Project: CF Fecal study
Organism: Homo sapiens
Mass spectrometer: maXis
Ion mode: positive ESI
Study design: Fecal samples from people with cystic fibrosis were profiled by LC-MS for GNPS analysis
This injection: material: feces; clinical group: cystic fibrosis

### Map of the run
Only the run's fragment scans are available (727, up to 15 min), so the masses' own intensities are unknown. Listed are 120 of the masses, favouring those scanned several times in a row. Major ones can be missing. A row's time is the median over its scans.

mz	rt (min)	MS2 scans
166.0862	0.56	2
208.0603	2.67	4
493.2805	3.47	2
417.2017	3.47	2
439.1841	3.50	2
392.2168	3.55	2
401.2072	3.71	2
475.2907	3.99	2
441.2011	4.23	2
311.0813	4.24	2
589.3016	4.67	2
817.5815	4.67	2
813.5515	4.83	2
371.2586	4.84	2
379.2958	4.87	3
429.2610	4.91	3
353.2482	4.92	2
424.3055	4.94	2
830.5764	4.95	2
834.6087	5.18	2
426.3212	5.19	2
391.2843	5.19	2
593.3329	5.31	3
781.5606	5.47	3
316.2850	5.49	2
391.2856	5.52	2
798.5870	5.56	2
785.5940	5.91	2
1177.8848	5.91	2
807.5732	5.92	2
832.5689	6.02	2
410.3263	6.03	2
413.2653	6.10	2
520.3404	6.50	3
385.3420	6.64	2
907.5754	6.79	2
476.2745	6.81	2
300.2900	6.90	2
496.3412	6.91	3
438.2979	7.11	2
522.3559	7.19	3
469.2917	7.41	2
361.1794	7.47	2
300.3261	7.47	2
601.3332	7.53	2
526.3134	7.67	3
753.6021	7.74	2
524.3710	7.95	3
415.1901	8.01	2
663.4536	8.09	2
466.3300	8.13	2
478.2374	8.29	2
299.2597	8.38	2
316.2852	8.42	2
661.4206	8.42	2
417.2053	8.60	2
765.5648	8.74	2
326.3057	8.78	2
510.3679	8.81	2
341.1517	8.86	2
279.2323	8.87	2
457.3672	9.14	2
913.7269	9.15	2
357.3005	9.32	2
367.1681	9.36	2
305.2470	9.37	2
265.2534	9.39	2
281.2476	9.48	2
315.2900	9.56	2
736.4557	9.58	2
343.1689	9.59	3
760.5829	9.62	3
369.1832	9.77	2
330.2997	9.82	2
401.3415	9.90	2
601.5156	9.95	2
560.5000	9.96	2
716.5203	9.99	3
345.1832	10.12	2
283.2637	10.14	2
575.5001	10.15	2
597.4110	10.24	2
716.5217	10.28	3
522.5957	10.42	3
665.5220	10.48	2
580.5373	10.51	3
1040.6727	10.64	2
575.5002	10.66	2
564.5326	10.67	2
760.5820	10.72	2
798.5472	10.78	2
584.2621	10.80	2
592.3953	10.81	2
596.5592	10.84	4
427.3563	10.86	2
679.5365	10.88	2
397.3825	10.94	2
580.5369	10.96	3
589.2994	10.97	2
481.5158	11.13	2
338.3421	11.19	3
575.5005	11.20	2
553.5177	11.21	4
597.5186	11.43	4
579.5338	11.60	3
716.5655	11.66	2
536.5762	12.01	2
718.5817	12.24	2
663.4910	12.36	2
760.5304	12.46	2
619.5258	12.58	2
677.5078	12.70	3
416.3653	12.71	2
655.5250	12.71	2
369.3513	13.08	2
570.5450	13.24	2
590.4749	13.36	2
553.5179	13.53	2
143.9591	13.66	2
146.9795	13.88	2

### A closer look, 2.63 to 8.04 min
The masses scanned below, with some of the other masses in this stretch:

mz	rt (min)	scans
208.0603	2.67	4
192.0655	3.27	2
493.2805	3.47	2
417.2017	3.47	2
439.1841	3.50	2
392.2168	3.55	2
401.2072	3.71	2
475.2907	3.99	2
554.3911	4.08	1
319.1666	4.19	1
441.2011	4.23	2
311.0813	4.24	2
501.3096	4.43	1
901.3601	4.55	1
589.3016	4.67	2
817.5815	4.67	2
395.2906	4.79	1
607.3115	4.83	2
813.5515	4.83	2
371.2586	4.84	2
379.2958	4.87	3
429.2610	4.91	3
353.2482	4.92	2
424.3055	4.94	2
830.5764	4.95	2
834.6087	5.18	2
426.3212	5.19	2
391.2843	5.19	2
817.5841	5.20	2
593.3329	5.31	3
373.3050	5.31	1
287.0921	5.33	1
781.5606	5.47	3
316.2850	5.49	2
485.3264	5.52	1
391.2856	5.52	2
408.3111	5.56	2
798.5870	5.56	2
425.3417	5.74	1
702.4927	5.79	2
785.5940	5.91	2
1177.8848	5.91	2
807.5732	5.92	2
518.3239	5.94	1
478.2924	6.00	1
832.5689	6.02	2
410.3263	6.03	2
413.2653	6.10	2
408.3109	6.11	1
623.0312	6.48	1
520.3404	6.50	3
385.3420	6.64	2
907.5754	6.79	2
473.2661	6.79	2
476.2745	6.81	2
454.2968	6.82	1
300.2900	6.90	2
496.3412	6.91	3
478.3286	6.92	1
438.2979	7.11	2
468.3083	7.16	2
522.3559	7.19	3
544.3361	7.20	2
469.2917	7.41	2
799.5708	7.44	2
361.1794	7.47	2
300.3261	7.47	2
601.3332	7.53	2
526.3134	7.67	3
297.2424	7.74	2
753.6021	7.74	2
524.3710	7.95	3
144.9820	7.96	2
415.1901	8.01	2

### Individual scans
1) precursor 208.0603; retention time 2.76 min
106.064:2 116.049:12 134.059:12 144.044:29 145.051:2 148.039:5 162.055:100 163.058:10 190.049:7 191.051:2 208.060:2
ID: C10H10NO4+; most likely C10H9NO4 as [M+H]+. No structure assigned. Likely class: Indoles and derivatives.
Assigned peaks: 116.049 C8H6N+ loss of C2H4O4; 134.059 C8H8NO+ loss of C2H2O3; 144.044 C9H6NO+ loss of CH2O2 + H2O; 148.039 C8H6NO2+ loss of C2H4O2; 162.055 C9H8NO2+ loss of CH2O2; 190.049 C10H8NO3+ loss of H2O; 208.060 C10H10NO4+ precursor
Chance of each structure for C10H9NO4 [M+H]+: 2-(7-hydroxy-2-oxo-1,3-dihydroindol-3-yl)acetic acid, O=C(O)CC1C(=O)Nc2c(O)cccc21: 14%; 2-(6-hydroxy-2-oxo-1,3-dihydroindol-3-yl)acetic acid, O=C(O)CC1C(=O)Nc2cc(O)ccc21: 5%; 2-(5-hydroxy-2-oxo-1,3-dihydroindol-3-yl)acetic acid, O=C(O)CC1C(=O)Nc2ccc(O)cc21 (in silico): 3%; none of these: 78%

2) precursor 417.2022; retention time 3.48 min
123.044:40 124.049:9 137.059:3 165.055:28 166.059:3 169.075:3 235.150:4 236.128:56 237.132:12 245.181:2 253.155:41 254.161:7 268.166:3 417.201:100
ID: C22H29N2O6+; most likely C22H28N2O6 as [M+H]+. No structure assigned.
Assigned peaks: 123.044 C7H7O2+; 137.059 C8H9O2+; 165.055 C9H9O3+; 169.075 C11H9N2+; 236.128 C13H18NO3+; 253.155 C13H21N2O3+; 417.201 C22H29N2O6+ precursor
Chance of each structure for C22H28N2O6 [M+H]+: O=C(CCc1ccc(O)c(O)c1)NCCCCNC(=O)CCc1ccc(O)c(O)c1 (in silico): 21%; O=C(CCc1ccc(O)cc1O)NCCCCNC(=O)CCc1ccc(O)cc1O: 4%; none of these: 75%

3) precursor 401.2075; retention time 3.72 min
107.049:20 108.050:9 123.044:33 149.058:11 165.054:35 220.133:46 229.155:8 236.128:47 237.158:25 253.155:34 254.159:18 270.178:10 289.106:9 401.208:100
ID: C22H29N2O5+; most likely C22H28N2O5 as [M+H]+. No structure assigned. Likely class: Phenols.
Assigned peaks: 107.049 C7H7O+; 123.044 C7H7O2+; 165.054 C9H9O3+; 220.133 C13H18NO2+; 229.155 C11H21N2O3+; 236.128 C13H18NO3+; 237.158 C13H21N2O2+; 253.155 C13H21N2O3+; 289.106 C16H17O5+; 401.208 C22H29N2O5+ precursor
Chance of each structure for C22H28N2O5 [M+H]+: O=C(CCc1ccc(O)cc1)NCCCCNC(=O)CCc1ccc(O)c(O)c1 (in silico): 22%; none of these: 78%

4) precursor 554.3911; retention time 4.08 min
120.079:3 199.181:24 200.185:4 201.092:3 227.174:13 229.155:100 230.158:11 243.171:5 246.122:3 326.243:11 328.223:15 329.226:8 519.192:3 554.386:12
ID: C28H52N5O6+; most likely C28H51N5O6 as [M+H]+. No structure assigned. Likely class: Polypeptides.
Assigned peaks: 199.181 C11H23N2O+; 229.155 C11H21N2O3+; 243.171 C12H23N2O3+; 326.243 C17H32N3O3+; 328.223 C16H30N3O4+; 554.386 C28H52N5O6+ precursor

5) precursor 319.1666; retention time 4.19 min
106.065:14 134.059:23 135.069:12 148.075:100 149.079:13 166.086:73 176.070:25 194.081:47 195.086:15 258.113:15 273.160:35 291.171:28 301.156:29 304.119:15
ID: Tentative composition C17H23N2O4+. This scan alone may not settle the call.
Assigned peaks: 106.065 C7H8N+; 134.059 C8H8NO+; 135.069 C8H9NO+•; 148.075 C9H10NO+; 166.086 C9H12NO2+; 176.070 C10H10NO2+; 194.081 C10H12NO3+; 258.113 C15H16NO3+ loss of C2H7NO; 273.160 C16H21N2O2+ loss of CH2O2; 291.171 C16H23N2O3+ loss of CO; 301.156 C17H21N2O3+ loss of H2O

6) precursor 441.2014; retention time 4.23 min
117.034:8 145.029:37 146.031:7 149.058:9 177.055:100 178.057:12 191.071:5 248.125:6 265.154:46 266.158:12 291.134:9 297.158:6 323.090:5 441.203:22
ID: Formula C24H28N2O6, ion [M+H]+. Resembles Diferuloyl putrescine (COc1cc(C=CC(=O)NCCCCNC(=O)C=Cc2ccc(O)c(OC)c2)ccc1O) but not peak for peak; possibly an isomer.
Assigned peaks: 117.034 C8H5O+; 145.029 C9H5O2+; 177.055 C10H9O3+; 265.154 C14H21N2O3+; 291.134 C15H19N2O4+; 441.203 C24H29N2O6+ precursor

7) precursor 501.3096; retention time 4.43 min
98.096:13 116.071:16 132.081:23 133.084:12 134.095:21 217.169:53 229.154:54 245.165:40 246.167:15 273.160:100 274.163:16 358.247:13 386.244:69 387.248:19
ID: Small ions: 132.081 C9H10N+, 116.071 C5H10NO2+, 98.096 C6H12N+. Formula: undetermined. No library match.

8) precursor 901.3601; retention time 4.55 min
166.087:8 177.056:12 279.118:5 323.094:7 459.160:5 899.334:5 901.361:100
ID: Tentative composition C48H54N4NaO12+. This ion alone may not settle the call.
Assigned peaks: 166.087 C9H12NO2+; 177.056 C10H9O3+; 901.361 C48H54N4NaO12+ precursor

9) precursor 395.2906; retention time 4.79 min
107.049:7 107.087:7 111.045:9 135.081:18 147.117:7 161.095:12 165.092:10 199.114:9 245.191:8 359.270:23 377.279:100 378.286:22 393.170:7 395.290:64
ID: Tentative composition C22H39N2O4+. This ion alone may not settle the call.
Assigned peaks: 107.049 C7H7O+; 111.045 C6H7O2+; 135.081 C9H11O+; 147.117 C11H15+; 161.095 C11H13O+; 165.092 C10H13O2+; 245.191 C17H25O+; 359.270 C22H35N2O2+ loss of 2 H2O; 377.279 C22H37N2O3+ loss of H2O; 378.286 C22H38N2O3+•; 395.290 C22H39N2O4+ precursor

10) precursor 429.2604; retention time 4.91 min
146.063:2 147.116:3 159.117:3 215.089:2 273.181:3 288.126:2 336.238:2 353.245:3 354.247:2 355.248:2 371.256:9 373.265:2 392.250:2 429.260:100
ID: Composition C24H38NaO5+; not identified further.
Assigned peaks: 159.117 C12H15+; 215.089 C8H16NaO5+; 273.181 C16H26NaO2+; 355.248 C20H35O5+ loss of C4H3Na; 429.260 C24H38NaO5+ precursor

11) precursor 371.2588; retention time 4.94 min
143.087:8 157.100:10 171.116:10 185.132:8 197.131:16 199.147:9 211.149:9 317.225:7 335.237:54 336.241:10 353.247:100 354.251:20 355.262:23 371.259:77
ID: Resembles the [M+H-H2O]+ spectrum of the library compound (CC(CCC(=O)O)C1CCC2C3CC(=O)C4CC(O)CCC4(C)C3CCC12C, m/z 373.2737); the precursor differs by -H2. Ion formula C24H35O3+. The formula is firmer than the structure.
Assigned peaks: 143.087 C11H11+; 157.100 C12H13+; 171.116 C13H15+; 185.132 C14H17+; 197.131 C15H17+; 199.147 C15H19+; 211.149 C16H19+; 317.225 C24H29+ loss of 3 H2O; 335.237 C24H31O+ loss of 2 H2O; 353.247 C24H33O2+ loss of H2O; 371.259 C24H35O3+ precursor

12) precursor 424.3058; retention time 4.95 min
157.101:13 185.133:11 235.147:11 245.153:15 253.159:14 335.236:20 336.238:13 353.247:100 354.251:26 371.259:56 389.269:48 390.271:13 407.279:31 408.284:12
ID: Likely 3-alpha-7-beta-12-keto, CC(CCC(=O)O)C1CCC2C3C(O)CC4CC(O)CCC4(C)C3CC(=O)C12C or a close isomer (C24H38O5, [M+NH4]+). Likely class: Steroids and steroid derivatives.
Assigned peaks: 157.101 C12H13+; 185.133 C14H17+; 335.236 C24H31O+; 353.247 C24H33O2+; 371.259 C24H35O3+ loss of 2 H2O + NH3; 389.269 C24H37O4+ loss of H2O + NH3; 407.279 C24H39O5+ loss of NH3
Chance of each structure for C24H38O5 [M+NH4]+: 3-alpha-7-beta-12-keto, CC(CCC(=O)O)C1CCC2C3C(O)CC4CC(O)CCC4(C)C3CC(=O)C12C: 48%; 3alpha,12beta-Dihydroxy-11-oxo-5beta-cholan-24-oic Acid, CC(CCC(=O)O)C1CCC2C3CCC4CC(O)CCC4(C)C3C(=O)C(O)C12C: 3%; none of these: 49%

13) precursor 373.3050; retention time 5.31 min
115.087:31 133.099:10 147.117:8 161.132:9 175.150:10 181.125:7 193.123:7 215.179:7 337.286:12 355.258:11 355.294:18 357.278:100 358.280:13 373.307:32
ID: Losses from the precursor: H2O to 355.294, 2 H2O to 337.286. Small ions: 161.132 C12H17+, 147.117 C11H15+, 115.087 C5H11N2O+. Formula: undetermined. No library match.

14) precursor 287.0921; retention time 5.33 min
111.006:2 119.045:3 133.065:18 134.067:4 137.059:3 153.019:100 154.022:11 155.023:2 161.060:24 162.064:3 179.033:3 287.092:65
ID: C16H14O5, seen as [M+H]+. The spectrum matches isosakuranetin, COc1ccc(C2CC(=O)c3c(O)cc(O)cc3O2)cc1 (MSI level 2). Isomers are not excluded. (Phenylpropanoids and polyketides / Flavonoids).
Assigned peaks: 133.065 C9H9O+; 137.059 C8H9O2+; 153.019 C7H5O4+; 161.060 C10H9O2+; 179.033 C9H7O4+ (piece *C1CC(=O)c2c(O)cc(O)cc2O1); 287.092 C16H15O5+ precursor

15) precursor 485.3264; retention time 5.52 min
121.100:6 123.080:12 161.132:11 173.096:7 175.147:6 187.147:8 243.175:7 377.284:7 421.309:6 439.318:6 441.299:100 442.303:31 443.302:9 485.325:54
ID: Composition C30H45O5+; not identified further.
Assigned peaks: 121.100 C9H13+; 123.080 C8H11O+; 161.132 C12H17+; 173.096 C12H13O+; 175.147 C13H19+; 187.147 C14H19+; 243.175 C17H23O+; 377.284 C27H37O+; 421.309 C29H41O2+ loss of CH2O2 + H2O; 439.318 C29H43O3+ loss of CH2O2; 441.299 C28H41O4+ loss of C2H4O; 485.325 C30H45O5+ precursor
Chance of each structure for C30H44O5 [M+H]+: CC1(C(=O)O)CCC2(C)CCC3(C)C(=CC(=O)C4C5(C)CCC(=O)OC(C)(C)C5CCC43C)C2C1: 9%; CC1(C(=O)O)CCC2(C)CCC3(C)C(CC(=O)C4C5(C)C=C(O)C(=O)C(C)(C)C5CCC43C)C2C1: 5%; none of these: 86%

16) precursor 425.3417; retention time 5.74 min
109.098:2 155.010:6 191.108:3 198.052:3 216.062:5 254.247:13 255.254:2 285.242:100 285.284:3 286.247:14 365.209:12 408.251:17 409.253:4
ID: Tentative composition C29H45O2+. The call may need more than this one scan. Some main peaks are unassigned, so the spectrum may be mixed.

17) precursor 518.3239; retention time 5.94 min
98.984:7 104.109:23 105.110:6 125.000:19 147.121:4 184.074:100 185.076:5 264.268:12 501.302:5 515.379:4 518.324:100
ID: C26H49NO7P+; most likely C26H48NO7P as [M+H]+. No structure assigned. Likely class: Glycerophospholipids.
Assigned peaks: 98.984 H4O4P+; 125.000 C2H6O4P+; 184.074 C5H15NO4P+; 264.268 C18H34N+; 518.324 C26H49NO7P+ precursor

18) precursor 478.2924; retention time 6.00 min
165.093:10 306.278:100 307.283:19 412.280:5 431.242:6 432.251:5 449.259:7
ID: [M+H]+ of C23H44NO7P; a weak lead is GP-NAE 18:2, CCCCCC=CCC=CCCCCCCCC(=O)NCCOP(=O)(O)OCC(O)CO or something close to it. Likely class: Glycerophospholipids.
Assigned peaks: 306.278 C20H36NO+; 412.280 C19H43NO6P+ loss of C4H2O; 432.251 C21H39NO6P+ loss of C2H6O

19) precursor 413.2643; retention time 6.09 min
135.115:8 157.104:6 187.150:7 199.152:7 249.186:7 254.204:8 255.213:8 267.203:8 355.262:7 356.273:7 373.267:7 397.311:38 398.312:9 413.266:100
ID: Composition C24H38NaO4+; not identified further. This scan alone may not settle the call.

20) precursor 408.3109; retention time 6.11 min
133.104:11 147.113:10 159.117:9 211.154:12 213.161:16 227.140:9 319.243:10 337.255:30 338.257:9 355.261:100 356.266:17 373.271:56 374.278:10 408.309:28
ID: Tentatively 3a,7k-chenodeoxy-cholic-acid, CC(CCC(=O)O)C1CCC2C3C(=O)CC4CC(O)CCC4(C)C3CCC12C (C24H38O4, [M+NH4]+). Likely class: Steroids and steroid derivatives. This scan alone may not settle the call.
Assigned peaks: 159.117 C12H15+; 319.243 C24H31+; 337.255 C24H33O+; 355.261 C24H35O2+ loss of 2 H2O + NH3; 373.271 C24H37O3+ loss of H2O + NH3; 408.309 C24H42NO4+ precursor
Chance of each structure for C24H38O4 [M+NH4]+: 3a,7k-chenodeoxy-cholic-acid, CC(CCC(=O)O)C1CCC2C3C(=O)CC4CC(O)CCC4(C)C3CCC12C: 56%; 12alpha-hydroxy-3-oxo-5beta-cholan-24-oate, CC(CCC(=O)O)C1CCC2C3CCC4CC(=O)CCC4(C)C3CC(O)C12C: 16%; CC(CCC(=O)O)C1CCC2C3CC(=O)C4CC(O)CCC4(C)C3CCC12C: 4%; none of these: 24%

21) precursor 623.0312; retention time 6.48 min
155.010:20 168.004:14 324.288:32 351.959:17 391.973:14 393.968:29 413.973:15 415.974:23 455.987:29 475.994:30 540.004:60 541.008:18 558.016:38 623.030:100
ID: Formula: undetermined. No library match.

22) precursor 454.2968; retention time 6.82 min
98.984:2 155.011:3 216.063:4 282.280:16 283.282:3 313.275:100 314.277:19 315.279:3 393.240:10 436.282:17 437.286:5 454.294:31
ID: Tentatively the lipid LPE 16:0 (C21H44NO7P, [M+H]+).
Assigned peaks: 216.063 C5H15NO6P+; 282.280 C18H36NO+; 313.275 C19H37O3+; 393.240 C19H38O6P+ loss of C2H7NO; 436.282 C21H43NO6P+ loss of H2O; 454.294 C21H45NO7P+ precursor

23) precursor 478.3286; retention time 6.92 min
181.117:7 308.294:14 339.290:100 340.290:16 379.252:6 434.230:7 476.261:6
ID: Tentatively the lipid LPC 16:0 (C24H50NO7P, [M+H-H2O]+). This ion alone may not settle the call.
Assigned peaks: 308.294 C20H38NO+; 339.290 C21H39O3+

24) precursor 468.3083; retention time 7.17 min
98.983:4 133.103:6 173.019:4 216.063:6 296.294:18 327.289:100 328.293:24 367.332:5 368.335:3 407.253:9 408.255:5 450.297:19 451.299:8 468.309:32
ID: lysophosphatidylethanolamine; LPE 17:0; C22H46NO7P; [M+H]+.
Assigned peaks: 216.063 C5H15NO6P+; 296.294 C19H38NO+; 327.289 C20H39O3+; 407.253 C20H40O6P+ loss of C2H7NO; 450.297 C22H45NO6P+ loss of H2O; 468.309 C22H47NO7P+ precursor

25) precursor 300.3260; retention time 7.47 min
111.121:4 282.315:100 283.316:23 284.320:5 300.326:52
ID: C19H42NO+; most likely C19H41NO as [M+H]+. No structure assigned.
Assigned peaks: 282.315 C19H40N+ loss of H2O; 300.326 C19H42NO+ precursor
Chance of each structure for C19H41NO [M+H]+: 1-aminononadecan-2-ol, CCCCCCCCCCCCCCCCCC(O)CN: 12%; none of these: 88%

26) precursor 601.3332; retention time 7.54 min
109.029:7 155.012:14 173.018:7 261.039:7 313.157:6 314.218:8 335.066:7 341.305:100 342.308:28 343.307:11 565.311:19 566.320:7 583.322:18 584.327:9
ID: Likely the lipid LPI 18:0 (C27H53O12P, [M+H]+).
Assigned peaks: 109.029 C6H5O2+; 261.039 C13H9O6+; 341.305 C21H41O3+; 565.311 C27H50O10P+ loss of 2 H2O; 583.322 C27H52O11P+ loss of H2O

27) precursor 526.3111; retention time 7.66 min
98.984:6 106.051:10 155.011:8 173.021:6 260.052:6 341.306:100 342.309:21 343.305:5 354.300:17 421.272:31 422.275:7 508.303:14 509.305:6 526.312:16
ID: Likely the lipid LPS 18:0 (C24H48NO9P, [M+H]+).
Assigned peaks: 98.984 H4O4P+; 155.011 C3H8O5P+; 173.021 C3H10O6P+; 260.052 C6H15NO8P+; 341.306 C21H41O3+; 354.300 C21H40NO3+; 421.272 C21H42O6P+; 508.303 C24H47NO8P+ loss of H2O; 526.312 C24H49NO9P+ precursor

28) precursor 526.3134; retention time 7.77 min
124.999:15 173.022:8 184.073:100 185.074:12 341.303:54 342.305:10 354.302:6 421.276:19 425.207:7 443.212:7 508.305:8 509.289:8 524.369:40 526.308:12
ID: Tentatively the lipid LPS 18:0 (C24H48NO9P, [M+H]+).
Assigned peaks: 124.999 C2H6O4P+; 184.073 C5H15NO4P+; 341.303 C21H41O3+; 354.302 C21H40NO3+; 508.305 C24H47NO8P+ loss of H2O; 509.289 C24H46O9P+ loss of NH3; 526.308 C24H49NO9P+ precursor

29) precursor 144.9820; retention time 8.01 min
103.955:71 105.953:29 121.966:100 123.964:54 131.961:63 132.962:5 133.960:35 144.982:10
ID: Reads as inorganic or metal-containing ion.

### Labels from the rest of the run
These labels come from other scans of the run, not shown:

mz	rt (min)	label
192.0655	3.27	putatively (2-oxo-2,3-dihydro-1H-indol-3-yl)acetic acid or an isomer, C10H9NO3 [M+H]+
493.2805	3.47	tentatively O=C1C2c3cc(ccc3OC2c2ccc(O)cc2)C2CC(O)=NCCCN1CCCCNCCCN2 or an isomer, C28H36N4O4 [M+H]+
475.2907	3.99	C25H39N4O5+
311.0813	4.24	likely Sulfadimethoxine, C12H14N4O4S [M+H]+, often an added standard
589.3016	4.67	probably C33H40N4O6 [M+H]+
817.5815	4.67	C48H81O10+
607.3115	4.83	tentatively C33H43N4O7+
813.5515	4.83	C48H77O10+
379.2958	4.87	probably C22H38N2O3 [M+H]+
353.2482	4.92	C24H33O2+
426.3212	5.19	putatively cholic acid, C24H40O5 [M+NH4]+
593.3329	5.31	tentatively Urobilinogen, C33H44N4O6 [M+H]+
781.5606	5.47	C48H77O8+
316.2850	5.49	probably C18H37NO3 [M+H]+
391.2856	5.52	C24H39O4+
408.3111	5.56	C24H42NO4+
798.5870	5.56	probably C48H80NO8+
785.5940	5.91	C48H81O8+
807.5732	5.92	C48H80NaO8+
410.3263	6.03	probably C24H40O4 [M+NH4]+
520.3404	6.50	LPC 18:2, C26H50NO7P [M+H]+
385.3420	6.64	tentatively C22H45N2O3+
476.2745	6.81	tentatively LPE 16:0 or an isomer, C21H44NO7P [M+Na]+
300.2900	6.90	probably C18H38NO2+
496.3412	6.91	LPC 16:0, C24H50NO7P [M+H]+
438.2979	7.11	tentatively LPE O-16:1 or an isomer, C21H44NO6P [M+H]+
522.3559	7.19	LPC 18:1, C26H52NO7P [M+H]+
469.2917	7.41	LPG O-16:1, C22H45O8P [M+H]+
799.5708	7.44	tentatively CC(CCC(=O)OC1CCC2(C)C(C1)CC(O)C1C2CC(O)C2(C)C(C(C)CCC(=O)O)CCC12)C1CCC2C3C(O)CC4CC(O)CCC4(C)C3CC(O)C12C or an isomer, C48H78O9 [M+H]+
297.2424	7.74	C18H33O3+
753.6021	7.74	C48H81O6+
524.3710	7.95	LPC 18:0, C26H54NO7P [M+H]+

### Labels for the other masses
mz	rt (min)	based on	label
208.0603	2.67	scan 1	probably C10H9NO4 [M+H]+
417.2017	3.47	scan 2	probably C22H28N2O6 [M+H]+
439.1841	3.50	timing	probably [M+Na]+ of the molecule that gives 417.2017 (C22H28N2O6)
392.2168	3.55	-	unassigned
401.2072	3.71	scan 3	probably C22H28N2O5 [M+H]+
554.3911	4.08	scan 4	probably C28H51N5O6 [M+H]+
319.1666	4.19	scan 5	tentatively C17H23N2O4+
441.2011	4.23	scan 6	tentatively Diferuloyl putrescine or an isomer, C24H28N2O6 [M+H]+
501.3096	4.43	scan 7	unassigned
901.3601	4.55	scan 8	tentatively C48H54N4NaO12+
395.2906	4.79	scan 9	tentatively C22H39N2O4+
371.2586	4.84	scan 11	C24H35O3+
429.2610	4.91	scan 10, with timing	probably [M+Na]+ of the molecule that gives 424.3055 (likely 3-alpha-7-beta-12-keto or an isomer)
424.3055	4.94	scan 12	likely 3-alpha-7-beta-12-keto or an isomer, C24H38O5 [M+NH4]+
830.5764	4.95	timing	probably [2M+NH4]+ of the molecule that gives 424.3055 (likely 3-alpha-7-beta-12-keto or an isomer)
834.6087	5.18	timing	probably [2M+NH4]+ of the molecule that gives 426.3212 (putatively cholic acid)
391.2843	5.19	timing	probably [M+H-H2O]+ of the molecule that gives 426.3212 (putatively cholic acid)
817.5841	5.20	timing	probably [2M+H]+ of the molecule that gives 426.3212 (putatively cholic acid)
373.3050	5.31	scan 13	unassigned
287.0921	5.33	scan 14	putatively isosakuranetin, C16H14O5 [M+H]+
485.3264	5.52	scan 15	C30H45O5+
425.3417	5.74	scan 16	tentatively C29H45O2+ (the spectrum may be mixed)
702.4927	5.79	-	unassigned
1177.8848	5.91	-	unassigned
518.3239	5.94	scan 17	probably C26H48NO7P [M+H]+
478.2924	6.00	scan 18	tentatively GP-NAE 18:2 or an isomer, C23H44NO7P [M+H]+
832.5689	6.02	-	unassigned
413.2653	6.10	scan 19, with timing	probably [M+Na]+ of the molecule that gives 408.3109 (tentatively 3a,7k-chenodeoxy-cholic-acid)
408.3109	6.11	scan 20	tentatively 3a,7k-chenodeoxy-cholic-acid, C24H38O4 [M+NH4]+
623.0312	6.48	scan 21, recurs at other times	unassigned (perhaps background, or a peak's tail)
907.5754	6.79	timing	probably [2M+H]+ of the molecule that gives 476.2745 (tentatively LPE 16:0 or an isomer)
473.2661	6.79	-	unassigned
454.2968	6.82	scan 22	tentatively LPE 16:0, C21H44NO7P [M+H]+
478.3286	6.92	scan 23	tentatively LPC 16:0, C24H50NO7P [M+H-H2O]+
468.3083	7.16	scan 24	LPE 17:0, C22H46NO7P [M+H]+
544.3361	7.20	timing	probably [M+Na]+ of the molecule that gives 522.3559 (LPC 18:1)
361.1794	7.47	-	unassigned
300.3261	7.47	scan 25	probably C19H41NO [M+H]+
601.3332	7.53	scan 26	likely LPI 18:0, C27H53O12P [M+H]+
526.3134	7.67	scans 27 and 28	likely LPS 18:0, C24H48NO9P [M+H]+
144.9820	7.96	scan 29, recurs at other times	probably an inorganic or metal-containing ion (perhaps background, or a peak's tail)
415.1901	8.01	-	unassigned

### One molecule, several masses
- At 3.47 min, 2 masses probably come from one molecule, C22H28N2O6: 417.2017 [M+H]+ and 439.1841 [M+Na]+.
- At 4.94 min, 3 masses probably come from one molecule, likely 3-alpha-7-beta-12-keto or an isomer (C24H38O5): 424.3055 [M+NH4]+, 429.2610 [M+Na]+ and 830.5764 [2M+NH4]+.
- At 5.19 min, 4 masses probably come from one molecule, putatively cholic acid (C24H40O5): 426.3212 [M+NH4]+, 391.2843 [M+H-H2O]+, 817.5841 [2M+H]+ and 834.6087 [2M+NH4]+.
- At 6.11 min, 2 masses probably come from one molecule, tentatively 3a,7k-chenodeoxy-cholic-acid (C24H38O4): 408.3109 [M+NH4]+ and 413.2653 [M+Na]+.
- At 6.81 min, 2 masses probably come from one molecule, tentatively LPE 16:0 or an isomer (C21H44NO7P): 476.2745 [M+Na]+ and 907.5754 [2M+H]+.
- At 7.19 min, 2 masses probably come from one molecule, LPC 18:1 (C26H52NO7P): 522.3559 [M+H]+ and 544.3361 [M+Na]+.